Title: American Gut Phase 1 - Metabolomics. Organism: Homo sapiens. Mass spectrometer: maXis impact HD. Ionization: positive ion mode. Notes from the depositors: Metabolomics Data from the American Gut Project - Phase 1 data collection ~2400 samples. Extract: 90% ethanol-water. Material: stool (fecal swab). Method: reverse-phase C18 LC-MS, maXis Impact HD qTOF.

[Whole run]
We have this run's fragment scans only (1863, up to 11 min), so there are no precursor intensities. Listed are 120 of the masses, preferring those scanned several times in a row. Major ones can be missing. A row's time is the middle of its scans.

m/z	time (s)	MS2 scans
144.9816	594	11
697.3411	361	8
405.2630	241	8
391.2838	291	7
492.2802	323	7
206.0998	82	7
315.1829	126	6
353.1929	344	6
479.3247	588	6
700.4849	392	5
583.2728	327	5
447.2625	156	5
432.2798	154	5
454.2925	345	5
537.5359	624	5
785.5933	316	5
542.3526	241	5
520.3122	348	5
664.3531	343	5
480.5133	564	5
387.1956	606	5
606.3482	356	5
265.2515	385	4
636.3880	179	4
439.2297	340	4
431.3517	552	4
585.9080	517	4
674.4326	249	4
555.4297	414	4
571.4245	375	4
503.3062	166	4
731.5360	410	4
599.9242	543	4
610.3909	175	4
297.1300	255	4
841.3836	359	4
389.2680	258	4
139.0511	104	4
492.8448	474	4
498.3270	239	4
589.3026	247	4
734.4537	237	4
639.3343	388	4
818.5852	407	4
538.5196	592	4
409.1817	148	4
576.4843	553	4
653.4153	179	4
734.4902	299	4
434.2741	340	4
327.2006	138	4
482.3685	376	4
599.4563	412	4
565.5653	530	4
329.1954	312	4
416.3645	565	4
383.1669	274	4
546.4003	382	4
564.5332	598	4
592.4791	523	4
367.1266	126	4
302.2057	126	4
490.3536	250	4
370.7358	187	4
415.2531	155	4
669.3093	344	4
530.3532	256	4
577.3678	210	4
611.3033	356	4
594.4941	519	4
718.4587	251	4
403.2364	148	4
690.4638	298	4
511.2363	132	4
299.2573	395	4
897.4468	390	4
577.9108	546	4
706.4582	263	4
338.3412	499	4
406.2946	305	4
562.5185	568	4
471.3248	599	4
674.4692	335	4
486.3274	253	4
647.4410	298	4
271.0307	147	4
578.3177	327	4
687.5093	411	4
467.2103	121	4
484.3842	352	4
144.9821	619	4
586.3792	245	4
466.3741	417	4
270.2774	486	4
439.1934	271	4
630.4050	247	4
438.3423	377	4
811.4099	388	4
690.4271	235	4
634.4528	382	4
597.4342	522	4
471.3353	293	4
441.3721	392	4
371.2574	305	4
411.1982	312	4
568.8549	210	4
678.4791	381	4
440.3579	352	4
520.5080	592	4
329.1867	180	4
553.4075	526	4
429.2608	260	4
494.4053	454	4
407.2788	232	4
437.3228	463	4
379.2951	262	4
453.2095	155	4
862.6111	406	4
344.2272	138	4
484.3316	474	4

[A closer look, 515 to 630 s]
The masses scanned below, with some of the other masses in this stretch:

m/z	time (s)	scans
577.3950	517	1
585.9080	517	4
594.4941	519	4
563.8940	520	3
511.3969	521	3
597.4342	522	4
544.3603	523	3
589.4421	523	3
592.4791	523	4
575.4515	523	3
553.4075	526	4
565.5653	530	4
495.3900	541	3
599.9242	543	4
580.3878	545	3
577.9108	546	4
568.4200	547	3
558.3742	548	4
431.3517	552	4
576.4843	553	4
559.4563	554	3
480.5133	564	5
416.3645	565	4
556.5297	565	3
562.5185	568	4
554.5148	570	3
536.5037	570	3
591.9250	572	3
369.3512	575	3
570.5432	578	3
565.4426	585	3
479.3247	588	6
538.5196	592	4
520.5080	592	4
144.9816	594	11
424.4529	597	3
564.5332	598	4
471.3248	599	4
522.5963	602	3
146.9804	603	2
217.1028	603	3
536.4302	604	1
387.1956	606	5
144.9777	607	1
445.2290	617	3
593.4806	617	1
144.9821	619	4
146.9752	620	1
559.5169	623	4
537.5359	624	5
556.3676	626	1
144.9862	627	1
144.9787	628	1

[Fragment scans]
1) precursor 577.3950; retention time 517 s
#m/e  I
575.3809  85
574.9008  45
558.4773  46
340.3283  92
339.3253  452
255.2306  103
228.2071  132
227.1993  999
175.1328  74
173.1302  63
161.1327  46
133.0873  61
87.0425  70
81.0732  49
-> Composition C30H57O10+; not identified further. Estimated probability 0.91.
Structure candidates for C30H56O10 [M+H]+, most likely first:
CCCCCCCCCCCC(O)CC(=O)OC(CCCCCCC)CC(=O)OC1OC(CO)C(O)C(O)C1O, p=0.19
C=C(C)C(=O)OCCOCCOCCOCCOCCOCCOCCOC(=O)CCCCCCCCCCC, p=0.13
CCCCCCCCCCCC(CC(=O)OC(=O)CC(O)CCCCCCC)OC1OC(CO)C(O)C(O)C1O, p=0.05
other, p=0.63
Peaks:
m/z 339.3253 C22H43O2+
m/z 255.2306 C16H31O2+
m/z 227.1993 C14H27O2+
m/z 175.1328 C9H19O3+
m/z 87.0425 C4H7O2+

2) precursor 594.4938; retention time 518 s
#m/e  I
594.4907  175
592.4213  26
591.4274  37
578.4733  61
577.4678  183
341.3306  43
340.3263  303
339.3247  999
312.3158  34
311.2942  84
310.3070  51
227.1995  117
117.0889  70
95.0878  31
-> C32H68NO8+; most likely C32H64O8 as [M+NH4]+. No structure assigned. Much of the strong signal is not assigned to this ion.

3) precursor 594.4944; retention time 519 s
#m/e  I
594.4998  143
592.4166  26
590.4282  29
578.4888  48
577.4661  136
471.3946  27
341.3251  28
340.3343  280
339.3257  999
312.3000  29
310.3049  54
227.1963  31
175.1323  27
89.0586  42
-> C32H68NO8+; most likely C32H64O8 as [M+NH4]+. No structure assigned. Much of the strong signal is not assigned to this ion.

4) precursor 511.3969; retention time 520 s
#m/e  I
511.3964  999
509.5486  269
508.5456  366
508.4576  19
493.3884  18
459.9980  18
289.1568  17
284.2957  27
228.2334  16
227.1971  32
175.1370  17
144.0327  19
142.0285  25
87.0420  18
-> Tentative composition C28H56NaO6+. This scan alone may not settle the call.

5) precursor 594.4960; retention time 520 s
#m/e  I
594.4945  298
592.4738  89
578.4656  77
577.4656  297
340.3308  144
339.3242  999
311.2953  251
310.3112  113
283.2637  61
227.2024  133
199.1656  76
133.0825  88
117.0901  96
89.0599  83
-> C32H68NO8+; most likely C32H64O8 as [M+NH4]+. No structure assigned.

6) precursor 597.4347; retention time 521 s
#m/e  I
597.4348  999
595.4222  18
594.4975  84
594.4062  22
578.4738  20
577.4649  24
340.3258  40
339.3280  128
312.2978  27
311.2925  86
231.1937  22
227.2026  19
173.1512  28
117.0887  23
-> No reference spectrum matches. No confident formula.

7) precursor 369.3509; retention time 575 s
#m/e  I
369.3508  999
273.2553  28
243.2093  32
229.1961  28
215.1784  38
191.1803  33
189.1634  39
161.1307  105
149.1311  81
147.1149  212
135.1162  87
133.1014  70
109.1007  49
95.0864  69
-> Composition C27H45+; not identified further. Estimated probability 1.00.
Peaks:
m/z 369.3508 precursor
m/z 273.2553 C20H33+
m/z 243.2093 C18H27+
m/z 215.1784 C16H23+
m/z 189.1634 C14H21+
m/z 161.1307 C12H17+
m/z 149.1311 C11H17+
m/z 147.1149 C11H15+
m/z 135.1162 C10H15+
m/z 109.1007 C8H13+

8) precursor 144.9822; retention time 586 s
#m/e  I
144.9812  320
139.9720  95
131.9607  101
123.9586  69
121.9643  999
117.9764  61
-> Likely inorganic or metal-containing ion. Estimated probability 0.80.

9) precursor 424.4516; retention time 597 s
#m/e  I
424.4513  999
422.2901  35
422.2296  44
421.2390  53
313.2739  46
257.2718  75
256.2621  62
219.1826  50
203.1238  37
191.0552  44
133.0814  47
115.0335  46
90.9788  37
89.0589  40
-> Tentative composition C28H58NO+.

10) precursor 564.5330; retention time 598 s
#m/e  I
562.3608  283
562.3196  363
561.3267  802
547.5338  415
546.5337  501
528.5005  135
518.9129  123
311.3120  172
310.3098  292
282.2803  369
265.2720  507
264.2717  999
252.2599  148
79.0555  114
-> Tentative composition C36H70NO3+. Much of the strong signal is not assigned to this ion.

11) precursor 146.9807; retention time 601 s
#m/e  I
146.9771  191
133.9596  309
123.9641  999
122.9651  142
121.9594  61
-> Likely inorganic or metal-containing ion. Estimated probability 0.80.

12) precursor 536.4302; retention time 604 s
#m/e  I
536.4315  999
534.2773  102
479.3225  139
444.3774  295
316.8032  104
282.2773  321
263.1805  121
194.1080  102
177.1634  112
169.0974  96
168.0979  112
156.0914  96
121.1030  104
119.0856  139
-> Tentative composition C32H58NO5+.

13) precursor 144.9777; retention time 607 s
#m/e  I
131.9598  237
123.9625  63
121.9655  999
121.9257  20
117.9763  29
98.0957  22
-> Likely inorganic or metal-containing ion. Estimated probability 0.80.

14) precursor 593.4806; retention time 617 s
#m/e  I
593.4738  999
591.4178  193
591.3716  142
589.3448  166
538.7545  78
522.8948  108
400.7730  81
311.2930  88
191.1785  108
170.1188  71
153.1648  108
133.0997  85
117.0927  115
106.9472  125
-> Tentative composition C36H65O6+. This scan alone may not settle the call.

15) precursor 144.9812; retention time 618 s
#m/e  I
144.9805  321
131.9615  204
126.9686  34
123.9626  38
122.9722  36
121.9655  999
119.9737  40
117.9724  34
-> Likely inorganic or metal-containing ion. Estimated probability 0.80.

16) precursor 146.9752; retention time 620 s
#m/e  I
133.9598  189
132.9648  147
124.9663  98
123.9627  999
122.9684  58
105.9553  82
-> Likely inorganic or metal-containing ion. Estimated probability 0.80.

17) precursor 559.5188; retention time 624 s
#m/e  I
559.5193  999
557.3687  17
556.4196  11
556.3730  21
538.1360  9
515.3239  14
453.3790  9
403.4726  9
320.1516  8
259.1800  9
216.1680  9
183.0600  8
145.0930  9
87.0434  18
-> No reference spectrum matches. No confident formula. Low-mass fragments fit 87.0434 C4H7O2+.

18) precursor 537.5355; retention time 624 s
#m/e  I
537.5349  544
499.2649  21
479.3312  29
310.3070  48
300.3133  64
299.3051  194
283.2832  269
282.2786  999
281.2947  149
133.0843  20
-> [M+H]+ of C34H68N2O2; a weak lead is N-[2-(hexadecanoylamino)ethyl]hexadecanamide, CCCCCCCCCCCCCCCC(=O)NCCNC(=O)CCCCCCCCCCCCCCC or something close to it. Estimated probability 0.67. Class: Fatty Acyls.
Peaks:
m/z 537.5349 precursor
m/z 310.3070 C20H40NO+
m/z 299.3051 C18H39N2O+
m/z 282.2786 C18H36NO+
m/z 281.2947 C18H37N2+

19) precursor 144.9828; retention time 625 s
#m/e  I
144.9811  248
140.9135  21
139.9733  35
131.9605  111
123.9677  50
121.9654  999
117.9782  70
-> Likely inorganic or metal-containing ion. Estimated probability 0.80.

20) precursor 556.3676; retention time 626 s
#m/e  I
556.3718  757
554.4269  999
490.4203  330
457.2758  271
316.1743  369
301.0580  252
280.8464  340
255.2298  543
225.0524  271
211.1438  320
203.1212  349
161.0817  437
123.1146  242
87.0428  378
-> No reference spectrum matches. No confident formula. Low-mass fragments fit 87.0428 C4H7O2+.

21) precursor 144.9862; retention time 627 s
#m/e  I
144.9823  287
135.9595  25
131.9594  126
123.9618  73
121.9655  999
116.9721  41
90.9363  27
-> Likely inorganic or metal-containing ion. This scan alone may not settle the call. Estimated probability 0.58.

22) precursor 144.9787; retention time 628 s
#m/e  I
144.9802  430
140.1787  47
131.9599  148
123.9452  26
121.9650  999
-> Likely inorganic or metal-containing ion. This scan alone may not settle the call. Estimated probability 0.58.

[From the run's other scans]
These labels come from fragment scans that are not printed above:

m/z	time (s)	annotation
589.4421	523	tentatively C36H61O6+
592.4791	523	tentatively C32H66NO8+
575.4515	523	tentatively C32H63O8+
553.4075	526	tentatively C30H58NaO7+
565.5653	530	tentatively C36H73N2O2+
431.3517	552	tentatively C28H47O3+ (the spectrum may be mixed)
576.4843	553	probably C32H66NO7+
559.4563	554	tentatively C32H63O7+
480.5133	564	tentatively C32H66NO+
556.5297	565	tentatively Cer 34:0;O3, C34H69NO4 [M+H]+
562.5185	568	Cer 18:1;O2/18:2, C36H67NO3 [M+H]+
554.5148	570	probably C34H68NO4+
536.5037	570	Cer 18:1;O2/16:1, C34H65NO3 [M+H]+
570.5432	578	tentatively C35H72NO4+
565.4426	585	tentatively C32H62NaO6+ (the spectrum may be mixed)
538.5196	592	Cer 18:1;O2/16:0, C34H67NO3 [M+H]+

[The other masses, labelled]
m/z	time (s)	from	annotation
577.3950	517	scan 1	C30H57O10+
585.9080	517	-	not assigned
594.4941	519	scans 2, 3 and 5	probably C32H64O8 [M+NH4]+ (the spectrum may be mixed)
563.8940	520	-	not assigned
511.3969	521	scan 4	tentatively C28H56NaO6+
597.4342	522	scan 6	not assigned
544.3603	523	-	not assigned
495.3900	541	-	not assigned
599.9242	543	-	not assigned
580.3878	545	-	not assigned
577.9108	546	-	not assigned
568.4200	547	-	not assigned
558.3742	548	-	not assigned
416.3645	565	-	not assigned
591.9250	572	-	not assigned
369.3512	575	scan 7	C27H45+
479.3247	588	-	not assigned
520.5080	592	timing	probably [M+H-H2O]+ of the molecule that gives 538.5196 (Cer 18:1;O2/16:0)
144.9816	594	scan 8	probably an inorganic or metal-containing ion
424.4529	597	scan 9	tentatively C28H58NO+
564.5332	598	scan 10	tentatively C36H70NO3+ (the spectrum may be mixed)
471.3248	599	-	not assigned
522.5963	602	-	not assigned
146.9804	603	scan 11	probably an inorganic or metal-containing ion
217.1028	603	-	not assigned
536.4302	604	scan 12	tentatively C32H58NO5+
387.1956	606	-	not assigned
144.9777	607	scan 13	probably an inorganic or metal-containing ion
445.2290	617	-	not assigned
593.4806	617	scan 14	tentatively C36H65O6+
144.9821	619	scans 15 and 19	probably an inorganic or metal-containing ion
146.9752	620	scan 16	probably an inorganic or metal-containing ion
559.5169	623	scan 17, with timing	probably [M+Na]+ of the molecule that gives 537.5359 (tentatively N-[2-(hexadecanoylamino)ethyl]hexadecanamide or an isomer), usually a lab contaminant
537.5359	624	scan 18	tentatively N-[2-(hexadecanoylamino)ethyl]hexadecanamide or an isomer, C34H68N2O2 [M+H]+, usually a lab contaminant
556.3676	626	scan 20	not assigned
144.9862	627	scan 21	probably an inorganic or metal-containing ion
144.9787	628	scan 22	probably an inorganic or metal-containing ion

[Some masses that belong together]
- At 592 s, 2 masses probably come from one molecule, Cer 18:1;O2/16:0 (C34H67NO3): 538.5196 [M+H]+ and 520.5080 [M+H-H2O]+.
- At 624 s, 2 masses probably come from one molecule, tentatively N-[2-(hexadecanoylamino)ethyl]hexadecanamide or an isomer (C34H68N2O2), usually a lab contaminant: 537.5359 [M+H]+ and 559.5169 [M+Na]+.